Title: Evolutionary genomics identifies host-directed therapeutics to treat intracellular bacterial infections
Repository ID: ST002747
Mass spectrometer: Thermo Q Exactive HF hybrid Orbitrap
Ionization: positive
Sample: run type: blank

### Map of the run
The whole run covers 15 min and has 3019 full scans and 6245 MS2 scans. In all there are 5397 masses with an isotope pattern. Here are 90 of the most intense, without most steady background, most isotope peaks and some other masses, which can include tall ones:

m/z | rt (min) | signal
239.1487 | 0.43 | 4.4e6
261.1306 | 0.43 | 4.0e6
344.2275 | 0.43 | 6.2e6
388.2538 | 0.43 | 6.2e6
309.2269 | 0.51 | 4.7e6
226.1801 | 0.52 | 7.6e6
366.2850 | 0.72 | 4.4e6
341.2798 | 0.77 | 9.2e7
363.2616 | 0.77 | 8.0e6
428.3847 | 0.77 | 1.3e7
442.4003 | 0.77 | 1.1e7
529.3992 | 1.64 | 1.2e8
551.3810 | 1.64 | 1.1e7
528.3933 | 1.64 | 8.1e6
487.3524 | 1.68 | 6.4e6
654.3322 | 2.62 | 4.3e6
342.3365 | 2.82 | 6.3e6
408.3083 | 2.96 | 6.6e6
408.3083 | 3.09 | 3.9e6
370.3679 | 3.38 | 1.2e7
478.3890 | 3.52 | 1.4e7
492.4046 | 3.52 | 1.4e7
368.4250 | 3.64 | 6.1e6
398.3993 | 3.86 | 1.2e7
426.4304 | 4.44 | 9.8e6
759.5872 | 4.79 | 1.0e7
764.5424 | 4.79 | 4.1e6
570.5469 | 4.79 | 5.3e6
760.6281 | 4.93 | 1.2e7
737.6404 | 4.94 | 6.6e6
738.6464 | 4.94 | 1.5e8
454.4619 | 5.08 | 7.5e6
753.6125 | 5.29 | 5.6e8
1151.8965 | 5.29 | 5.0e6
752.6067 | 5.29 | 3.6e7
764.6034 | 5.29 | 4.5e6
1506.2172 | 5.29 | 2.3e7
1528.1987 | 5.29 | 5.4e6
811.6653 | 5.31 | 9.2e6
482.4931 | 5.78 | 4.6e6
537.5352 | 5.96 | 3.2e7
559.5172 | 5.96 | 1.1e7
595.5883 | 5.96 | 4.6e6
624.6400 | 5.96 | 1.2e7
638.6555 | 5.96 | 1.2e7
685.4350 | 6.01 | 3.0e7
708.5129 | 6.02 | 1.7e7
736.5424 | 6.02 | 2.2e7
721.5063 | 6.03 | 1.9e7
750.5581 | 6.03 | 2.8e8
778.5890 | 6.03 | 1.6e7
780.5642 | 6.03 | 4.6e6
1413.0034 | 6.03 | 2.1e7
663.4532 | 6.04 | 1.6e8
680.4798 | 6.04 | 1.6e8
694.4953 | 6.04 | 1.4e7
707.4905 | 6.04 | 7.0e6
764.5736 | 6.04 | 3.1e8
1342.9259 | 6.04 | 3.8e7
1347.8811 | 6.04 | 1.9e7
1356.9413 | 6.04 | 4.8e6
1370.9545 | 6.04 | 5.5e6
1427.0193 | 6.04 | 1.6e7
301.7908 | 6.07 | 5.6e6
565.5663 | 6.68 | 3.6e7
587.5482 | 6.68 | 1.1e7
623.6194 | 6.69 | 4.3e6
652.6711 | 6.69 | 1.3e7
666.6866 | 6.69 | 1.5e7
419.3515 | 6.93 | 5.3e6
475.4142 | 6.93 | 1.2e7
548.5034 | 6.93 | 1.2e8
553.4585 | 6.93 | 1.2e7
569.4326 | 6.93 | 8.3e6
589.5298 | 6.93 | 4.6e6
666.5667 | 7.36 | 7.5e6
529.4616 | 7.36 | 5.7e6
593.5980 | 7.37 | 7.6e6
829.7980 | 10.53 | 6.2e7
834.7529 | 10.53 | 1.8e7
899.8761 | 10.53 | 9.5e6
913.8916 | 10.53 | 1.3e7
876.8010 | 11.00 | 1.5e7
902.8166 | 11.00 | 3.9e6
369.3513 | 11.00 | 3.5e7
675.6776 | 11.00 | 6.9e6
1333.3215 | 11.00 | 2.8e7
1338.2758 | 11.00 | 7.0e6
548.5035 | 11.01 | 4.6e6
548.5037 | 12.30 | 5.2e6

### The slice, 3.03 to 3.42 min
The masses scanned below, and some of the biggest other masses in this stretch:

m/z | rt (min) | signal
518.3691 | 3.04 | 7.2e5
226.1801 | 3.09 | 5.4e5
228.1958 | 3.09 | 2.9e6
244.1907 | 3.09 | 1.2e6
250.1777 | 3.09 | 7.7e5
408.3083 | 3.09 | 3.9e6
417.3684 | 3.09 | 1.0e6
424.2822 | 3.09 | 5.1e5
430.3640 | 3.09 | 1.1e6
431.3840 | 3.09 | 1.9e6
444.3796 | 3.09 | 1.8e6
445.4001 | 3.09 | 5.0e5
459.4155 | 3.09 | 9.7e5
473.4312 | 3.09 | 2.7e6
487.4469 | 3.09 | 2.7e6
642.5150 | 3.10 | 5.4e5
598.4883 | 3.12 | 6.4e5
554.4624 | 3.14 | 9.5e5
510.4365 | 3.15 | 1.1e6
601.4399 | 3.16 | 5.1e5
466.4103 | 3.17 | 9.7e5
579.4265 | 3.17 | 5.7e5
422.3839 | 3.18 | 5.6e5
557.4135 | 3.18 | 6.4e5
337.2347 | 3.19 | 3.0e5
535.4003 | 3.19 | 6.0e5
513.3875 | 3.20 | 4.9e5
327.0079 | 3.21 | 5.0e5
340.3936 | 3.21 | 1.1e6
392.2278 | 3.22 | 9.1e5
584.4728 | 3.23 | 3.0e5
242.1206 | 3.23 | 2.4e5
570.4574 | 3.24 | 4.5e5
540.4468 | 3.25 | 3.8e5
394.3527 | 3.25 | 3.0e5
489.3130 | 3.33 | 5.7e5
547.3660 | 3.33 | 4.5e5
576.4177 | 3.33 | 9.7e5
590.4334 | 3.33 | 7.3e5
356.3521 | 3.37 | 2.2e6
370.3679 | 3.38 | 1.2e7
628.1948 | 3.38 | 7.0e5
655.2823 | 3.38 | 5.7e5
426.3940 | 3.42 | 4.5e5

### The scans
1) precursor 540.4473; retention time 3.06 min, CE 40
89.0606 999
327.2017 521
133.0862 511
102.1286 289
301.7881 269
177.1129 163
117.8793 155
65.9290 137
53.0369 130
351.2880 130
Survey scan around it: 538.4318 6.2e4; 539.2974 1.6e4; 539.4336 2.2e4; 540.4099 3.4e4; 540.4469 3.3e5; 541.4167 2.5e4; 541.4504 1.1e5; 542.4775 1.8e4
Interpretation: The ion is C28H62NO8+.

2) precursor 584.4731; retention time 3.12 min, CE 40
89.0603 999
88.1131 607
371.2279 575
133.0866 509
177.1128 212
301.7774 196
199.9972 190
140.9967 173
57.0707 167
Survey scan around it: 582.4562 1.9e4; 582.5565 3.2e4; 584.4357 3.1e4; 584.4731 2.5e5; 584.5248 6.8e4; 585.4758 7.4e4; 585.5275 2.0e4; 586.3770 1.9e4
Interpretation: The ion is C30H66NO9+. Class: Organooxygen compounds.
Annotated peaks:
57.0707 C4H9+
89.0603 C4H9O2+
133.0866 C6H13O3+
177.1128 C8H17O4+

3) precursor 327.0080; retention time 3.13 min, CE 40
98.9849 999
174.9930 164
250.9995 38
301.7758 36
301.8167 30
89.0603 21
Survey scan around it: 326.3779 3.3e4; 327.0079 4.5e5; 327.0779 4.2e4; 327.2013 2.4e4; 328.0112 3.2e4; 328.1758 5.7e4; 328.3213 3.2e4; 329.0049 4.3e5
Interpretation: Ion formula probably C9H19Cl3O4P+.

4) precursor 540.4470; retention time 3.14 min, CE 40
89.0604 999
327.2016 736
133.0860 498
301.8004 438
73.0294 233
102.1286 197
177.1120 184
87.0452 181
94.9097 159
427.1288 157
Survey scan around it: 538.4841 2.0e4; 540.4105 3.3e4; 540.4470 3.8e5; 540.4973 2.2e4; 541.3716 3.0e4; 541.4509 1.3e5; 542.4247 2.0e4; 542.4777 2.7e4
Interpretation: [M+NH4]+ of C28H58O8; a weak lead is CCCCCCCCCCCCCCOCCOCCOCCOCCOCCOCCOCCO or something close to it.
Annotated peaks:
73.0294 C3H5O2+
87.0452 C4H7O2+

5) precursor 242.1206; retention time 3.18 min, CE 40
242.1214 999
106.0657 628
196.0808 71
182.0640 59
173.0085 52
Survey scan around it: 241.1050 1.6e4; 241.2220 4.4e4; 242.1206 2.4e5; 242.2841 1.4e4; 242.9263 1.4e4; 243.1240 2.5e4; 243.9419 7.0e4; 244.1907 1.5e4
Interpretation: Ion formula probably C12H20NO2S+. A better scan would help confirm this.
Annotated peaks:
106.0657 C7H8N+
182.0640 C9H12NOS+ loss of C3H8O
196.0808 C10H14NOS+ loss of C2H6O
242.1214 C12H20NO2S+ precursor

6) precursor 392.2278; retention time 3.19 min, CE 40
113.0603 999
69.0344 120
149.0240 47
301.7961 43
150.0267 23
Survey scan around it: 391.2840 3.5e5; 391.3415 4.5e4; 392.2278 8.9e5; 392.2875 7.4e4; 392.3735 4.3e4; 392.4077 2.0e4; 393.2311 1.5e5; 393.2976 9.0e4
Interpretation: [M+NH4]+ of C18H30O8; best candidate, uncertain: C=C(C)C(=O)OCCOCCOCCOCCOCCOC(=O)C(=C)C.
Candidates for C18H30O8 [M+NH4]+, with the chance of each:
C=C(C)C(=O)OCCOCCOCCOCCOCCOC(=O)C(=C)C 67%
none of these 33%
Annotated peaks:
69.0344 C4H5O+
113.0603 C6H9O2+
149.0240 C8H5O3+

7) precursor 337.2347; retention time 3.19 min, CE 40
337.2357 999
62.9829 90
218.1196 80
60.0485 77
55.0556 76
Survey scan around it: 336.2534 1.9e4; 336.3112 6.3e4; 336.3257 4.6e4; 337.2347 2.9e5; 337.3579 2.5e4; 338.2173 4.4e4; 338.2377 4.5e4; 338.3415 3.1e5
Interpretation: The ion is C18H34NaO4+. This ion alone may not settle the call.

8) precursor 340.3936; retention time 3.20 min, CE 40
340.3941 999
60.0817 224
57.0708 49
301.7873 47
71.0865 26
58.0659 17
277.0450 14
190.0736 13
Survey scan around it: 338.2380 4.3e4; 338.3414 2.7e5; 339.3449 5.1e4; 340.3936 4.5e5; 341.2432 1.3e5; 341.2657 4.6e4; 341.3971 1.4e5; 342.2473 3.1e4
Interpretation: The ion is C23H50N+.
Annotated peaks:
57.0708 C4H9+
58.0659 C3H8N+
60.0817 C3H10N+
71.0865 C5H11+
340.3941 C23H50N+ precursor

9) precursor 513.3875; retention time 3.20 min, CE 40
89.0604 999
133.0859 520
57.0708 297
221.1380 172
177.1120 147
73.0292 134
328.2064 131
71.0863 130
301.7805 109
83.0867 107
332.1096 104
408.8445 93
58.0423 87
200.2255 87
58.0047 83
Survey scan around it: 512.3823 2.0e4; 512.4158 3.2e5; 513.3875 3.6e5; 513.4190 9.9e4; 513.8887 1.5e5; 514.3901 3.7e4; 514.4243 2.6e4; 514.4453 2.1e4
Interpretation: Likely multiply charged ion. This ion alone may not settle the call.

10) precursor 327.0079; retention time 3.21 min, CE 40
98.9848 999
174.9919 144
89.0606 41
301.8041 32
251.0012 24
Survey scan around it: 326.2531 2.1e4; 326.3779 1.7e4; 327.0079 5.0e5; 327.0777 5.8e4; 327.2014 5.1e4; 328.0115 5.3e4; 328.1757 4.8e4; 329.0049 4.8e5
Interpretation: The ion is C9H19Cl3O4P+. Class: Organic phosphoric acids and derivatives.
Candidates for C9H18Cl3O4P [M+H]+, with the chance of each:
Tris(1-chloro-2-propyl)phosphate, CC(CCl)OP(=O)(OC(C)CCl)OC(C)CCl 28%
bis(1-chloropropan-2-yl) 2-chloropropyl phosphate, CC(Cl)COP(=O)(OC(C)CCl)OC(C)CCl 5%
Tris(2-chloropropyl) phosphate, CC(Cl)COP(=O)(OCC(C)Cl)OCC(C)Cl 4%
none of these 63%

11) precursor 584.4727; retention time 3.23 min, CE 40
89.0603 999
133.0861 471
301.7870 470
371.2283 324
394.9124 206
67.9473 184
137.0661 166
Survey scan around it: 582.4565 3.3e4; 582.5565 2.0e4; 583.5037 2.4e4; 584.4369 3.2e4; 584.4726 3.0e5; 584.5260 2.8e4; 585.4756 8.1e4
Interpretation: Ion C30H66NO9+, likely [M+NH4]+ of C30H62O9; structure open.
Candidates for C30H62O9 [M+NH4]+, with the chance of each:
CCCCCCCCCCCCCCOCCOCCOCCOCCOCCOCCOCCOCCO 48%
none of these 52%
Annotated peaks:
89.0603 C4H9O2+
133.0861 C6H13O3+
371.2283 C16H35O9+

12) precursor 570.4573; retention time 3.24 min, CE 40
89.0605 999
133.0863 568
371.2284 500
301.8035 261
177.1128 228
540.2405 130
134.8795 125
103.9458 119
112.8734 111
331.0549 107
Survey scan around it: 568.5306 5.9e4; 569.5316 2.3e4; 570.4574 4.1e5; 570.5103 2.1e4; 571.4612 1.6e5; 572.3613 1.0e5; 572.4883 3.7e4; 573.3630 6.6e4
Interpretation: Ion C29H64NO9+, likely [M+NH4]+ of C29H60O9; structure open.
Candidates for C29H60O9 [M+NH4]+, with the chance of each:
CCCCCCCCCCCC(C)OCCOCCOCCOCCOCCOCCOCCOCCO 26%
CCCCCCCCCCCCCOCCOCCOCCOCCOCCOCCOCCOCCO 14%
CCCCCCCCCCC(CC)OCCOCCOCCOCCOCCOCCOCCOCCO (in silico) 4%
CCCCCCC(CCCCCC)OCCOCCOCCOCCOCCOCCOCCOCCO (in silico) 3%
none of these 53%
Annotated peaks:
89.0605 C4H9O2+
133.0863 C6H13O3+
177.1128 C8H17O4+
371.2284 C16H35O9+

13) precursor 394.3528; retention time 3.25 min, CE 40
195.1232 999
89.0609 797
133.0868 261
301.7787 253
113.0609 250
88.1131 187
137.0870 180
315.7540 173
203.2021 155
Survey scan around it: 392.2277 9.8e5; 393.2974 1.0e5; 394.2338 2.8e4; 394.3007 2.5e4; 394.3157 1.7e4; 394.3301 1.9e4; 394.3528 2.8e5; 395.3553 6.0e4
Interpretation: Ion C21H48NO5+, likely [M+NH4]+ of C21H44O5; structure open. Class: Organooxygen compounds.
Candidates for C21H44O5 [M+NH4]+, with the chance of each:
2-[2-[2-(2-tridecoxyethoxy)ethoxy]ethoxy]ethanol, CCCCCCCCCCCCCOCCOCCOCCOCCO 8%
2-[2-[2-(2-tridecan-7-yloxyethoxy)ethoxy]ethoxy]ethanol, CCCCCCC(CCCCCC)OCCOCCOCCOCCO 6%
CCCCCCCCCCCC(C)OCCOCCOCCOCCO (in silico) 4%
none of these 82%
Annotated peaks:
113.0609 C6H9O2+
195.1232 C8H19O5+
203.2021 C12H27O2+

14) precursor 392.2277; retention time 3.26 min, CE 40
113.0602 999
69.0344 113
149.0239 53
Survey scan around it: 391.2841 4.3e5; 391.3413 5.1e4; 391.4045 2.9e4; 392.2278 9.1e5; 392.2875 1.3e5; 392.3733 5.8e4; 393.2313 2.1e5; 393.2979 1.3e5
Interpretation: The ion is C18H34NO8+.
Annotated peaks:
69.0344 C4H5O+
113.0602 C6H9O2+
149.0239 C8H5O3+

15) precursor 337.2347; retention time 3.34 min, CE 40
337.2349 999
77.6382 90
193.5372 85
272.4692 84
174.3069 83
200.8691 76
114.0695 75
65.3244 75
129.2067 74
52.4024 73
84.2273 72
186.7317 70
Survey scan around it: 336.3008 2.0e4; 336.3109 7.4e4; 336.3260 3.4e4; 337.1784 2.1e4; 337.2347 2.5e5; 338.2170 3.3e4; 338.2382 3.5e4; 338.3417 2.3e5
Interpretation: The ion is C18H34NaO4+. This ion alone may not settle the call.

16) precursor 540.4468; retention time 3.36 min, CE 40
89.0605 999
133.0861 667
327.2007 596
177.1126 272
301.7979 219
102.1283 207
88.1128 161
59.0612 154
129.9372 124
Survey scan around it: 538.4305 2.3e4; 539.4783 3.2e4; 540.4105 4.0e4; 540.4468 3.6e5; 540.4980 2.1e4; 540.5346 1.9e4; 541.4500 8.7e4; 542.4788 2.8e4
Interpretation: The ion is C28H62NO8+.

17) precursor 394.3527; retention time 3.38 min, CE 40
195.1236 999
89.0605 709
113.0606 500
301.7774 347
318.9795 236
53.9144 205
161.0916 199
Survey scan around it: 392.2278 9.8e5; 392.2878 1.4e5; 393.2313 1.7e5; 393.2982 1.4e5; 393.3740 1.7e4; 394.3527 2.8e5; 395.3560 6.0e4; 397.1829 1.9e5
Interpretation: Ion C21H48NO5+, likely [M+NH4]+ of C21H44O5; structure open. Class: Organooxygen compounds.
Candidates for C21H44O5 [M+NH4]+, with the chance of each:
2-[2-[2-(2-tridecoxyethoxy)ethoxy]ethoxy]ethanol, CCCCCCCCCCCCCOCCOCCOCCOCCO 13%
none of these 87%
Annotated peaks:
113.0606 C6H9O2+
195.1236 C8H19O5+

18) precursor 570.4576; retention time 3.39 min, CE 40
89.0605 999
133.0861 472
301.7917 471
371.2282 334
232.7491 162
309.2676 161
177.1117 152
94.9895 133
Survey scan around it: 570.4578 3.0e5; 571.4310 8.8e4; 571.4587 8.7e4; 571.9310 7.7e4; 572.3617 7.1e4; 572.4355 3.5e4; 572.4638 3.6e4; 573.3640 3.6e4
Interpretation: Ion C29H64NO9+, likely [M+NH4]+ of C29H60O9; structure open.
Candidates for C29H60O9 [M+NH4]+, with the chance of each:
CCCCCCCCCCCC(C)OCCOCCOCCOCCOCCOCCOCCOCCO 26%
CCCCCCCCCCCCCOCCOCCOCCOCCOCCOCCOCCOCCO 14%
CCCCCCCCCCC(CC)OCCOCCOCCOCCOCCOCCOCCOCCO (in silico) 4%
CCCCCCC(CCCCCC)OCCOCCOCCOCCOCCOCCOCCOCCO (in silico) 3%
none of these 53%
Annotated peaks:
89.0605 C4H9O2+
133.0861 C6H13O3+

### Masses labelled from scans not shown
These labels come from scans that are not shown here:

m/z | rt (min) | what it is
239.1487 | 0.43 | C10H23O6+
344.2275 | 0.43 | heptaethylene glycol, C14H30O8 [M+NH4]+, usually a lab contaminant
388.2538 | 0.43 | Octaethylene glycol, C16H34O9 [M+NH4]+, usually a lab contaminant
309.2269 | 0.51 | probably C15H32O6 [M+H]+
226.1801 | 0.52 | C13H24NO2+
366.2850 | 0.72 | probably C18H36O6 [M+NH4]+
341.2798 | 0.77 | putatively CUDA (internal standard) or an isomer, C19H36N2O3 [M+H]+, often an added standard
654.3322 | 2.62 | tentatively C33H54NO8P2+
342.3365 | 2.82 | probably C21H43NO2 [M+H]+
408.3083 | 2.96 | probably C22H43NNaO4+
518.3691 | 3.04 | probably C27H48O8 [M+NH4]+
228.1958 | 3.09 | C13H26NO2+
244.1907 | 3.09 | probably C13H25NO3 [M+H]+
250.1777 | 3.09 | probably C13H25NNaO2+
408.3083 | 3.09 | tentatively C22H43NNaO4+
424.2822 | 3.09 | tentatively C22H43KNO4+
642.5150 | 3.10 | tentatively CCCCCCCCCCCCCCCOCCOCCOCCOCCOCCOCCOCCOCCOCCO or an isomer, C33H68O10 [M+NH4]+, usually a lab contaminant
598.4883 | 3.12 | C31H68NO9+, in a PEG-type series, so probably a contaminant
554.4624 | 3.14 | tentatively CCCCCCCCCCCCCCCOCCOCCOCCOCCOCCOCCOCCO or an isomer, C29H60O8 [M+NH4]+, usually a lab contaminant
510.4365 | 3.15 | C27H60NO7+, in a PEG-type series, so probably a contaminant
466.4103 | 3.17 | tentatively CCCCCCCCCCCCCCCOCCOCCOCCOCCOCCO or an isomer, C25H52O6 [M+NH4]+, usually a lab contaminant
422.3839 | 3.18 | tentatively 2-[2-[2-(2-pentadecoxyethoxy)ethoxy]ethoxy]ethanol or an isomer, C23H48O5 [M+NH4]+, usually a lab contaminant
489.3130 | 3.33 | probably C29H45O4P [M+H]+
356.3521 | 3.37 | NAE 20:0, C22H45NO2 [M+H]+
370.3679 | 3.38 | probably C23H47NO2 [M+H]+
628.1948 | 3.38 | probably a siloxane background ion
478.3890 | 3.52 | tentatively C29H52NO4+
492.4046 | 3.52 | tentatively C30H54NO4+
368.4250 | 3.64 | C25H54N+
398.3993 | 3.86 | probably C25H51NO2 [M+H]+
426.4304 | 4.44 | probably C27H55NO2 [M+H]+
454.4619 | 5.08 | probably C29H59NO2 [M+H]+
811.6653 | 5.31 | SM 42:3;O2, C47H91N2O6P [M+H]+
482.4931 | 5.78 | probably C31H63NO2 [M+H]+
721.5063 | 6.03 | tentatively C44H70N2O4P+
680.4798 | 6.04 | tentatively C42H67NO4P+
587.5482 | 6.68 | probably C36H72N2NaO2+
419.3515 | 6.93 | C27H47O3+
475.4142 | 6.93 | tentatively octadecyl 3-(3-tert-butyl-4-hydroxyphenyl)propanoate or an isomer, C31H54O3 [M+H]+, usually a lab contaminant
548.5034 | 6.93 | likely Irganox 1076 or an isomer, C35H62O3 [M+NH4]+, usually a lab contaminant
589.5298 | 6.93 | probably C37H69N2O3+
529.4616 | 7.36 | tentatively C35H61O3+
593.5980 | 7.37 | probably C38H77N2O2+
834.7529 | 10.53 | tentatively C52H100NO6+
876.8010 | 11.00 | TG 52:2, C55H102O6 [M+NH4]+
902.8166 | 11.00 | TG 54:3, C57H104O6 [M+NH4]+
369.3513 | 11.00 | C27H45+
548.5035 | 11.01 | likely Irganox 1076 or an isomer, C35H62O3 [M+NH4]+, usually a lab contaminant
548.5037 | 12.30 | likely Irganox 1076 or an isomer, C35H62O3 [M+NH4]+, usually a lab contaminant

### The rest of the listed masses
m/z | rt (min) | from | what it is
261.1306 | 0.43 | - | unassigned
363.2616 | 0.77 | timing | probably [M+Na]+ of the molecule that gives 341.2798 (putatively CUDA (internal standard) or an isomer), often an added standard
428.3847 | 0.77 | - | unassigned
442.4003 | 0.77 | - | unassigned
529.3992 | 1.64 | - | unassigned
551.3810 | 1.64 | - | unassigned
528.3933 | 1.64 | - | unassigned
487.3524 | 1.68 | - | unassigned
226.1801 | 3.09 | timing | probably [M+H-H2O]+ of the molecule that gives 244.1907 (C13H25NO3)
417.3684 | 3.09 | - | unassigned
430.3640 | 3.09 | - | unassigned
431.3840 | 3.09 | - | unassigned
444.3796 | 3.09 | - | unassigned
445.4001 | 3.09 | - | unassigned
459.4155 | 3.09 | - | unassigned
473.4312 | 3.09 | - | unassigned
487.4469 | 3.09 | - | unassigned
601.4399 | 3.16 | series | probably an ethoxylated polymer, one of a series with steps of C2H4O
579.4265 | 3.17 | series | probably an ethoxylated polymer, one of a series with steps of C2H4O
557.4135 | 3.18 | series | probably an ethoxylated polymer, one of a series with steps of C2H4O
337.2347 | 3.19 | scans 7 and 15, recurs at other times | probably C18H34NaO4+ (perhaps background, or a peak's tail)
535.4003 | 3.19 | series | probably an ethoxylated polymer, one of a series with steps of C2H4O
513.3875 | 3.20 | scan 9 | probably a multiply charged ion, in a PEG-type series, so probably a contaminant
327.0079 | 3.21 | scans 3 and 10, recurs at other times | tentatively C9H19Cl3O4P+ (perhaps background, or a peak's tail)
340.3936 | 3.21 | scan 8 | C23H50N+
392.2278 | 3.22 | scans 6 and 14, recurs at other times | tentatively C=C(C)C(=O)OCCOCCOCCOCCOCCOC(=O)C(=C)C, C18H30O8 [M+NH4]+, usually a lab contaminant (perhaps background, or a peak's tail)
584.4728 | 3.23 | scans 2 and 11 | probably C30H62O9 [M+NH4]+
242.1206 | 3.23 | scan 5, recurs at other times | tentatively C12H20NO2S+ (perhaps background, or a peak's tail)
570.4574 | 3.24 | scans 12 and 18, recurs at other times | probably C29H60O9 [M+NH4]+ (perhaps background, or a peak's tail)
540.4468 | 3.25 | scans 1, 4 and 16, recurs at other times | tentatively CCCCCCCCCCCCCCOCCOCCOCCOCCOCCOCCOCCO or an isomer, C28H58O8 [M+NH4]+, usually a lab contaminant (perhaps background, or a peak's tail)
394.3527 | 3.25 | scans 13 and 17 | probably C21H44O5 [M+NH4]+
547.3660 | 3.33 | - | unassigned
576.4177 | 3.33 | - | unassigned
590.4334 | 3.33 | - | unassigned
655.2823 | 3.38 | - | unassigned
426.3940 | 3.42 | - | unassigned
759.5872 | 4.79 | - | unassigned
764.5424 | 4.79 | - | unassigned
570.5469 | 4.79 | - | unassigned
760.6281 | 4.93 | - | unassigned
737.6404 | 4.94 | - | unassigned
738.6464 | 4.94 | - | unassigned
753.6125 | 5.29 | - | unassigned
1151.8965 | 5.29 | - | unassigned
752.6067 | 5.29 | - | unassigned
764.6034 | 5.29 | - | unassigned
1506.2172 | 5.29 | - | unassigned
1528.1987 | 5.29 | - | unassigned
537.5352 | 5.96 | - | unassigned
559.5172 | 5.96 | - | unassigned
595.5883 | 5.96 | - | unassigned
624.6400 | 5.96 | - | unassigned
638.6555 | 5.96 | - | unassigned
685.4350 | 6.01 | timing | probably [M+Na]+ of the molecule that gives 680.4798 (tentatively C42H63O4P)
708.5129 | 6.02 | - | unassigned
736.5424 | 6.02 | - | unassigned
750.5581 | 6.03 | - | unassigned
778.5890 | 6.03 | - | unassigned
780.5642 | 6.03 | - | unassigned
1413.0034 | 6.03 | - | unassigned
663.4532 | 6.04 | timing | probably [M+H]+ of the molecule that gives 680.4798 (tentatively C42H63O4P)
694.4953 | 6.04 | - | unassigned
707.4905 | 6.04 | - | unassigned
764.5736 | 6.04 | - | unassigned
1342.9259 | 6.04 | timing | probably [2M+NH4]+ of the molecule that gives 680.4798 (tentatively C42H63O4P)
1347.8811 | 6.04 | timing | probably [2M+Na]+ of the molecule that gives 680.4798 (tentatively C42H63O4P)
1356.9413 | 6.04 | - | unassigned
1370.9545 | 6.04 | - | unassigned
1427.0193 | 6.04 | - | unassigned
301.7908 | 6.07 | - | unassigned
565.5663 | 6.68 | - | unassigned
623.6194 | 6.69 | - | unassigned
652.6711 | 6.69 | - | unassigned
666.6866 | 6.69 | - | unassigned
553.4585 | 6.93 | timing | probably [M+Na]+ of the molecule that gives 548.5034 (likely Irganox 1076 or an isomer), usually a lab contaminant
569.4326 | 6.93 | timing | probably [M+K]+ of the molecule that gives 548.5034 (likely Irganox 1076 or an isomer), usually a lab contaminant
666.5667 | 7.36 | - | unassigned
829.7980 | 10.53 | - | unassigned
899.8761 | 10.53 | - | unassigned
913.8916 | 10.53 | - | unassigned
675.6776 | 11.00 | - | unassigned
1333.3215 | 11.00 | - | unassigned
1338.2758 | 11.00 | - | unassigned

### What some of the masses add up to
- At 0.77 min, 2 masses probably come from one molecule, putatively CUDA (internal standard) or an isomer (C19H36N2O3), often an added standard: 341.2798 [M+H]+ and 363.2616 [M+Na]+.
- At 3.09 min, 2 masses probably come from one molecule, C13H25NO3: 244.1907 [M+H]+ and 226.1801 [M+H-H2O]+.
- At 6.04 min, 5 masses probably come from one molecule, C42H63O4P: 680.4798 [M+NH4]+, 663.4532 [M+H]+, 685.4350 [M+Na]+, 1347.8811 [2M+Na]+ and 1342.9259 [2M+NH4]+.
- At 6.93 min, 3 masses probably come from one molecule, likely Irganox 1076 or an isomer (C35H62O3), usually a lab contaminant: 548.5034 [M+NH4]+, 553.4585 [M+Na]+ and 569.4326 [M+K]+.